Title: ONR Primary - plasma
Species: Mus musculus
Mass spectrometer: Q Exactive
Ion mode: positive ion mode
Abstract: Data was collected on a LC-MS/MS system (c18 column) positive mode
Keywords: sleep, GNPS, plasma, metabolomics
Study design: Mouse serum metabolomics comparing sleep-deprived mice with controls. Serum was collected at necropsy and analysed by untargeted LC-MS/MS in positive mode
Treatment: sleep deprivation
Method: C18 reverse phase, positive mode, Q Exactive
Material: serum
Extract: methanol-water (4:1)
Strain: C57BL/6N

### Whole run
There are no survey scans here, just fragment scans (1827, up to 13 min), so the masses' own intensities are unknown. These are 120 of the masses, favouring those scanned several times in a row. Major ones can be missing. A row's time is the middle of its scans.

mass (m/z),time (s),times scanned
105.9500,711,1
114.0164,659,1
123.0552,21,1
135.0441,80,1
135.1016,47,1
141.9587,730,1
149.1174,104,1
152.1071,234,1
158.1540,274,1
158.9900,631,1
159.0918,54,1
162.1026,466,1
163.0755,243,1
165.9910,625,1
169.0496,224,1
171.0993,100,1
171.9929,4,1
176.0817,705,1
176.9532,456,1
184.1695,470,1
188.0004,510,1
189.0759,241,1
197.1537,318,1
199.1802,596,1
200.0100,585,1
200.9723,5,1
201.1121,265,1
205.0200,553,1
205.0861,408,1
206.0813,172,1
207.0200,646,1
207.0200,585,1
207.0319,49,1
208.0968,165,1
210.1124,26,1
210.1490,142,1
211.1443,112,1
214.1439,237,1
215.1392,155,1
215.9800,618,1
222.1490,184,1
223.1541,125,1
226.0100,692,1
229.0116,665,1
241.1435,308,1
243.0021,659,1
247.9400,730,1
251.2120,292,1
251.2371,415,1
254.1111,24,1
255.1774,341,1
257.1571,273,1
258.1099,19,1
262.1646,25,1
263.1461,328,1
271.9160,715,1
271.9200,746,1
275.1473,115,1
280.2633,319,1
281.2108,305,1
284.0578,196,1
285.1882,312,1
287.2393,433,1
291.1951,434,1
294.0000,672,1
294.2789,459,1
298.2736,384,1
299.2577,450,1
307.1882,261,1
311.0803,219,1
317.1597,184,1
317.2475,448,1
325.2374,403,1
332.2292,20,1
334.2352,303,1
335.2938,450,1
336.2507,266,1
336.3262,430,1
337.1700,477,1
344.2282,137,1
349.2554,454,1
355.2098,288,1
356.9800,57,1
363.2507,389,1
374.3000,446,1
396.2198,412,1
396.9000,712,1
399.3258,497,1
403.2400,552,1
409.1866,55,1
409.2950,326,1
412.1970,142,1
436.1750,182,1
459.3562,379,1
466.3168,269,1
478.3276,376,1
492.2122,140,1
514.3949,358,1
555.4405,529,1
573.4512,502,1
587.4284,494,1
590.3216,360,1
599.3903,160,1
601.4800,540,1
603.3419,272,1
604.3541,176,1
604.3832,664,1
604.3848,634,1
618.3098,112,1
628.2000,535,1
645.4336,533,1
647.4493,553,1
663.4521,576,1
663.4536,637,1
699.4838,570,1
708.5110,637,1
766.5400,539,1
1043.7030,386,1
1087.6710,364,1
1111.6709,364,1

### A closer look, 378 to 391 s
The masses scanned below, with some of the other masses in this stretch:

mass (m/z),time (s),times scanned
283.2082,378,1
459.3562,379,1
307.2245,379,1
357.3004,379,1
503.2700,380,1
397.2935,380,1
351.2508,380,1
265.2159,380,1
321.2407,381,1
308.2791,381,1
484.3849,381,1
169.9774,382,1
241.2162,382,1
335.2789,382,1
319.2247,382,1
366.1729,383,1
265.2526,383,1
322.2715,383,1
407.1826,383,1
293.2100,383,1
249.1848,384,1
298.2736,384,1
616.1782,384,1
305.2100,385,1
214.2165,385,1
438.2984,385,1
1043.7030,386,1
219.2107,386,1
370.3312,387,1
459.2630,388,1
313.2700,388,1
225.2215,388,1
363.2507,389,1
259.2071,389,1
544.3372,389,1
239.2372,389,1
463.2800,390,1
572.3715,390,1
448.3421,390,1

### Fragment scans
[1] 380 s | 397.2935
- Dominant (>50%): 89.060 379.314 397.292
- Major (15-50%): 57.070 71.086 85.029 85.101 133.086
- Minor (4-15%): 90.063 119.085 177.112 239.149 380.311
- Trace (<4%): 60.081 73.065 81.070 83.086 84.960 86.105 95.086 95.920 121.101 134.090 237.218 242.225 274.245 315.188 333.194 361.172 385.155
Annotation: Fragments with one fitting formula: 133.086 C6H13O3+, 119.085 C9H11+, 95.086 C7H11+, 89.060 C4H9O2+, 85.101 C6H13+, 85.029 C4H5O2+, 71.086 C5H11+, 57.070 C4H9+. Possible markers: 133.086 (polyethylene glycol unit), 89.060 (polyethylene glycol unit), 85.029 (the acylcarnitine marker).

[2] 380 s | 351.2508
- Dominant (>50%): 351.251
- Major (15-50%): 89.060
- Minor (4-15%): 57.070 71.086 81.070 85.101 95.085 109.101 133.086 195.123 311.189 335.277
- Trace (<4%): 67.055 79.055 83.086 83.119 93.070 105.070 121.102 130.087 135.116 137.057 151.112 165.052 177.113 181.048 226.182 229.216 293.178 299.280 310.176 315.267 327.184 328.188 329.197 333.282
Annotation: Likely formula C19H36O4 ([M+Na]+, ion C19H36NaO4+). Estimated probability 0.89.
Assigned peaks: 57.070 C4H9+ | 67.055 C5H7+ | 71.086 C5H11+ | 79.055 C6H7+ | 81.070 C6H9+ | 83.086 C6H11+ | 85.101 C6H13+ | 93.070 C7H9+ | 95.085 C7H11+ | 105.070 C8H9+ | 109.101 C8H13+ | 121.102 C9H13+ | 135.116 C10H15+ | 137.057 C6H10NaO2+ | 151.112 C10H15O+ | 165.052 C7H10NaO3+ | 181.048 C7H10NaO4+ | 229.216 C14H29O2+ | 351.251 C19H36NaO4+ precursor

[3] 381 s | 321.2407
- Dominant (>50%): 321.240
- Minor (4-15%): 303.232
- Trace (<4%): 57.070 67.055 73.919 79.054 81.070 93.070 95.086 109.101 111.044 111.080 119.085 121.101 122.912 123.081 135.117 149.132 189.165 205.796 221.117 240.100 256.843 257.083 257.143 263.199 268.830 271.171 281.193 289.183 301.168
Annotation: Best ion formula, uncertain: C18H34NaO3+. This scan alone may not settle the call. Estimated probability 0.85.
Assigned peaks: 57.070 C4H9+ | 67.055 C5H7+ | 79.054 C6H7+ | 81.070 C6H9+ | 93.070 C7H9+ | 95.086 C7H11+ | 109.101 C8H13+ | 111.044 C6H7O2+ | 111.080 C7H11O+ | 119.085 C9H11+ | 121.101 C9H13+ | 123.081 C8H11O+ | 135.117 C10H15+ | 149.132 C11H17+ | 263.199 C15H28NaO2+ (C3H6O lost) | 321.240 C18H34NaO3+ precursor

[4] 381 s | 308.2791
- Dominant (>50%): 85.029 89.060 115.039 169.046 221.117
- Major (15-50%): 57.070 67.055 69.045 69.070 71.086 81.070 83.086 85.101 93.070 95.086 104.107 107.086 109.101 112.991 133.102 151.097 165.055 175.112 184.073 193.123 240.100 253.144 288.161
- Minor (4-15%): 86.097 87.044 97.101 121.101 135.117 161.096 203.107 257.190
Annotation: Fragments with one fitting formula: 151.097 C6H15O4+, 107.086 C8H11+, 104.107 C5H14NO+, 97.101 C7H13+, 95.086 C7H11+, 93.070 C7H9+, 89.060 C4H9O2+, 87.044 C4H7O2+, 86.097 C5H12N+, 85.101 C6H13+, 85.029 C4H5O2+, 83.086 C6H11+, 81.070 C6H9+, 71.086 C5H11+, 69.070 C5H9+, 69.045 C3H5N2+, 67.055 C5H7+, 57.070 C4H9+. Possible markers: 104.107 (choline), 89.060 (polyethylene glycol unit).

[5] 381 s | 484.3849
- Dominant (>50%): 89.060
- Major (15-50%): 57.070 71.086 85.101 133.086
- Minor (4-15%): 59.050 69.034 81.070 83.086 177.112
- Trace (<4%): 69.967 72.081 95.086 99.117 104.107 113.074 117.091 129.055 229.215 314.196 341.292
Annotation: Tentatively CCCCCCCCCCOCCOCCOCCOCCOCCOCCOCCO or a related isomer (C24H50O8, [M+NH4]+). Estimated probability 0.65. Likely class: Organooxygen compounds.
Assigned peaks: 57.070 C4H9+ | 59.050 C3H7O+ | 69.034 C4H5O+ | 71.086 C5H11+ | 81.070 C6H9+ | 83.086 C6H11+ | 85.101 C6H13+ | 89.060 C4H9O2+ | 133.086 C6H13O3+ | 177.112 C8H17O4+

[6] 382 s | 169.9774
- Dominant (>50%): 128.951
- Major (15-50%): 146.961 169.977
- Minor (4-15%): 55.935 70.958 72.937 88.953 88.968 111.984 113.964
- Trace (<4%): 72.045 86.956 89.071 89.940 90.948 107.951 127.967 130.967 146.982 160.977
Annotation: Likely inorganic or metal-containing ion. Estimated probability 0.80.

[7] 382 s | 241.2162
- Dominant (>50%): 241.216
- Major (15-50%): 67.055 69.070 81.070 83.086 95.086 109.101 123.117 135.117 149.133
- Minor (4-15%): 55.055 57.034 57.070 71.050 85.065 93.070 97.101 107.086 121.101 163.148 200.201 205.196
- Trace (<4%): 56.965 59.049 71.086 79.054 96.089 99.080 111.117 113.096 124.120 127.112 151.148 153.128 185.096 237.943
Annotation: Likely formula C15H28O2 ([M+H]+, ion C15H29O2+). Estimated probability 0.86.
Assigned peaks: 55.055 C4H7+ | 57.034 C3H5O+ | 57.070 C4H9+ | 59.049 C3H7O+ | 67.055 C5H7+ | 69.070 C5H9+ | 71.050 C4H7O+ | 71.086 C5H11+ | 79.054 C6H7+ | 81.070 C6H9+ | 83.086 C6H11+ | 85.065 C5H9O+ | 93.070 C7H9+ | 95.086 C7H11+ | 97.101 C7H13+ | 99.080 C6H11O+ | 107.086 C8H11+ | 109.101 C8H13+ | 111.117 C8H15+ | 113.096 C7H13O+ | 121.101 C9H13+ | 123.117 C9H15+ | 127.112 C8H15O+ | 163.148 C12H19+ | 205.196 C15H25+ (2 H2O lost) | 241.216 C15H29O2+ precursor

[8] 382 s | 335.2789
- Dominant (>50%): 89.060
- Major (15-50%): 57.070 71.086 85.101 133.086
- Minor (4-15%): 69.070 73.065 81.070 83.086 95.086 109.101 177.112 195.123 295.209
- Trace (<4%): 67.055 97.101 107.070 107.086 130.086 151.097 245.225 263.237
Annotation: Tentatively 2-[2-[2-(2-decoxyethoxy)ethoxy]ethoxy]ethanol, CCCCCCCCCCOCCOCCOCCOCCO or a related isomer (C18H38O5, [M+H]+). Estimated probability 0.68. Likely class: Organooxygen compounds.
Assigned peaks: 57.070 C4H9+ | 69.070 C5H9+ | 71.086 C5H11+ | 73.065 C4H9O+ | 81.070 C6H9+ | 83.086 C6H11+ | 85.101 C6H13+ | 95.086 C7H11+ | 109.101 C8H13+ | 195.123 C8H19O5+

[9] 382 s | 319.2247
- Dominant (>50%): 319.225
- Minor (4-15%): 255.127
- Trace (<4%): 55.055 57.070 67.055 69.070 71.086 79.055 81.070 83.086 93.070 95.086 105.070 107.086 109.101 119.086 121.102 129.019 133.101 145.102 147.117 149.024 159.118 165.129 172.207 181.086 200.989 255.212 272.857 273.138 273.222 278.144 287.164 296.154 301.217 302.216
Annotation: Ion formula C18H32NaO3+; adduct and structure open. Another ion of the same compound would help confirm this.

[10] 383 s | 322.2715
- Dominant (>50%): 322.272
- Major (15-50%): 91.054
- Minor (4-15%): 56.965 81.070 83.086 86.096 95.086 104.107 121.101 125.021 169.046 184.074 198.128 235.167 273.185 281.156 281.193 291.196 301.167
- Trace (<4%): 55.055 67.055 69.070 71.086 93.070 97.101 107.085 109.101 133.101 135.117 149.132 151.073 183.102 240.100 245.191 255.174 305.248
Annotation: Fragments with one fitting formula: 121.101 C9H13+, 109.101 C8H13+, 107.085 C8H11+, 104.107 C5H14NO+, 97.101 C7H13+, 95.086 C7H11+, 93.070 C7H9+, 91.054 C7H7+, 86.096 C5H12N+, 83.086 C6H11+, 81.070 C6H9+, 71.086 C5H11+, 69.070 C5H9+, 67.055 C5H7+, 55.055 C4H7+. Possible markers: 104.107 (choline), 91.054 (benzyl or tropylium).

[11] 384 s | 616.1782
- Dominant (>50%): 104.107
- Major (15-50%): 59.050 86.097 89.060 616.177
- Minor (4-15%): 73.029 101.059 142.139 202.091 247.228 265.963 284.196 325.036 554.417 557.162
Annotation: Fragments with one fitting formula: 104.107 C5H14NO+, 89.060 C4H9O2+, 86.097 C5H12N+, 73.029 C3H5O2+, 59.050 C3H7O+. Possible markers: 104.107 (choline), 89.060 (polyethylene glycol unit), 86.097 (leucine or isoleucine immonium).

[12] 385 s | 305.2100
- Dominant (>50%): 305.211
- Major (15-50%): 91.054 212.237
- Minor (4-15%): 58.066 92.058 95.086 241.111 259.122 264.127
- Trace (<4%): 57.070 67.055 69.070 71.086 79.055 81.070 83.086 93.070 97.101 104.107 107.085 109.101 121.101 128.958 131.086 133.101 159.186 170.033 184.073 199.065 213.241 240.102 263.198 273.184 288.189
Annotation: Fragments with one fitting formula: 95.086 C7H11+, 93.070 C7H9+, 91.054 C7H7+, 81.070 C6H9+, 67.055 C5H7+, 58.066 C3H8N+. Possible markers: 91.054 (benzyl or tropylium).

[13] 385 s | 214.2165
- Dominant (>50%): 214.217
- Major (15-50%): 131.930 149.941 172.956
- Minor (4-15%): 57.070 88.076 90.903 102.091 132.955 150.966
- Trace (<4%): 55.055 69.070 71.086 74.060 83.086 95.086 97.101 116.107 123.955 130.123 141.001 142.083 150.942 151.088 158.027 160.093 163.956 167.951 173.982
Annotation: Likely formula C13H27NO ([M+H]+, ion C13H28NO+).

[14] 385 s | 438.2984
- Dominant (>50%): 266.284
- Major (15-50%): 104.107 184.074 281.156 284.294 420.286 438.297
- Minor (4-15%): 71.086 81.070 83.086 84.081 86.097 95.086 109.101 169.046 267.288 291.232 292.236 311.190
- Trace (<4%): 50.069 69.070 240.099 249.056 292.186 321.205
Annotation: Likely the lipid LPE O-16:1 (C21H44NO6P, [M+H]+). Estimated probability 0.79.
Assigned peaks: 71.086 C5H11+ | 81.070 C6H9+ | 83.086 C6H11+ | 84.081 C5H10N+ | 86.097 C5H12N+ | 95.086 C7H11+ | 104.107 C5H14NO+ | 109.101 C8H13+ | 184.074 C5H15NO4P+ | 266.284 C18H36N+ | 284.294 C18H38NO+ | 291.232 C19H31O2+ | 420.286 C21H43NO5P+ (H2O lost) | 438.297 C21H45NO6P+ precursor

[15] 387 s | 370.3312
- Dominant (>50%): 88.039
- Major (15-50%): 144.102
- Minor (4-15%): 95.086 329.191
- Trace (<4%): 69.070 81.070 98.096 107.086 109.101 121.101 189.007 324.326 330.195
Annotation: Likely formula C22H43NO3 ([M+H]+, ion C22H44NO3+). Estimated probability 0.88. Likely class: Carboxylic acids and derivatives.
Assigned peaks: 88.039 C3H6NO2+ | 95.086 C7H11+ | 144.102 C7H14NO2+

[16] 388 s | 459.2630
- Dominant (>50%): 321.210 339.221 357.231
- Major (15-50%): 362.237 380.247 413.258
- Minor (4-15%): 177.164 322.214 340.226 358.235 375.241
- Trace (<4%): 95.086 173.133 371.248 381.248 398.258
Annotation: Precursor loses CH2O2 to 413.258. Ranked ion formulas (unconfirmed): C21H39N4O5S+ 0.15.

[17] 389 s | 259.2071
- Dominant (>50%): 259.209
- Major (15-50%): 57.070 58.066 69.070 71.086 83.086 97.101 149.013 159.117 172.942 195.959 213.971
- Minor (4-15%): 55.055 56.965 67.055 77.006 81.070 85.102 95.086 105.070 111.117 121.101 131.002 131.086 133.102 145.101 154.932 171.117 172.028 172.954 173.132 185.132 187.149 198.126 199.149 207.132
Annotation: Fragments with one fitting formula: 173.132 C13H17+, 171.117 C13H15+, 159.117 C12H15+, 145.101 C11H13+, 133.102 C10H13+, 131.086 C10H11+, 121.101 C9H13+, 111.117 C8H15+, 105.070 C8H9+, 97.101 C7H13+, 95.086 C7H11+, 85.102 C6H13+, 83.086 C6H11+, 81.070 C6H9+, 71.086 C5H11+, 69.070 C5H9+, 67.055 C5H7+, 58.066 C3H8N+, 57.070 C4H9+, 55.055 C4H7+.

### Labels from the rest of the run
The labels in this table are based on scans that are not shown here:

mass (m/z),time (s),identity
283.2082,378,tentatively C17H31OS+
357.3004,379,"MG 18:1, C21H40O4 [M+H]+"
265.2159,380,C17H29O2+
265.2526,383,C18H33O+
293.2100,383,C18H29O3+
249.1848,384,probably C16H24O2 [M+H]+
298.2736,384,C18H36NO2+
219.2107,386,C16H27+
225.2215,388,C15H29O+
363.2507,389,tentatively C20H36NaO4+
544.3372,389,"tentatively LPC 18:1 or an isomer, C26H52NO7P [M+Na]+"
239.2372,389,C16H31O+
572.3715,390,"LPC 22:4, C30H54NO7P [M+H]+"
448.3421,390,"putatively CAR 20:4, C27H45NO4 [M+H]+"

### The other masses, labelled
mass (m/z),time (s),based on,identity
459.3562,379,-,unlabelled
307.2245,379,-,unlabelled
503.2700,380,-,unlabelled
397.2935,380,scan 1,unlabelled
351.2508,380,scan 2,probably C19H36O4 [M+Na]+
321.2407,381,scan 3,tentatively C18H34NaO3+
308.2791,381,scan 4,unlabelled
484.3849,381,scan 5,"tentatively CCCCCCCCCCOCCOCCOCCOCCOCCOCCOCCO or an isomer, C24H50O8 [M+NH4]+, usually a lab contaminant"
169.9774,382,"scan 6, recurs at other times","probably an inorganic or metal-containing ion (perhaps background, or a peak's tail)"
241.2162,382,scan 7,probably C15H28O2 [M+H]+
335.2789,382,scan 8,"tentatively 2-[2-[2-(2-decoxyethoxy)ethoxy]ethoxy]ethanol or an isomer, C18H38O5 [M+H]+, usually a lab contaminant"
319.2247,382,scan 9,probably C18H32NaO3+
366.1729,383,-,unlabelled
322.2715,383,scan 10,unlabelled
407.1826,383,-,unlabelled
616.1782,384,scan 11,unlabelled
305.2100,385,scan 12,unlabelled
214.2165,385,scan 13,probably C13H27NO [M+H]+
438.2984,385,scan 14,"likely LPE O-16:1, C21H44NO6P [M+H]+"
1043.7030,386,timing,probably [2M+H]+ of the molecule that gives 544.3372 (tentatively LPC 18:1 or an isomer)
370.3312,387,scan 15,probably C22H43NO3 [M+H]+
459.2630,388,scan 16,unlabelled
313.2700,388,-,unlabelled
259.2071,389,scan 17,unlabelled
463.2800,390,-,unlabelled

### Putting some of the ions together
- At 389 s, 2 masses probably come from one molecule, tentatively LPC 18:1 or an isomer (C26H52NO7P): 544.3372 [M+Na]+ and 1043.7030 [2M+H]+.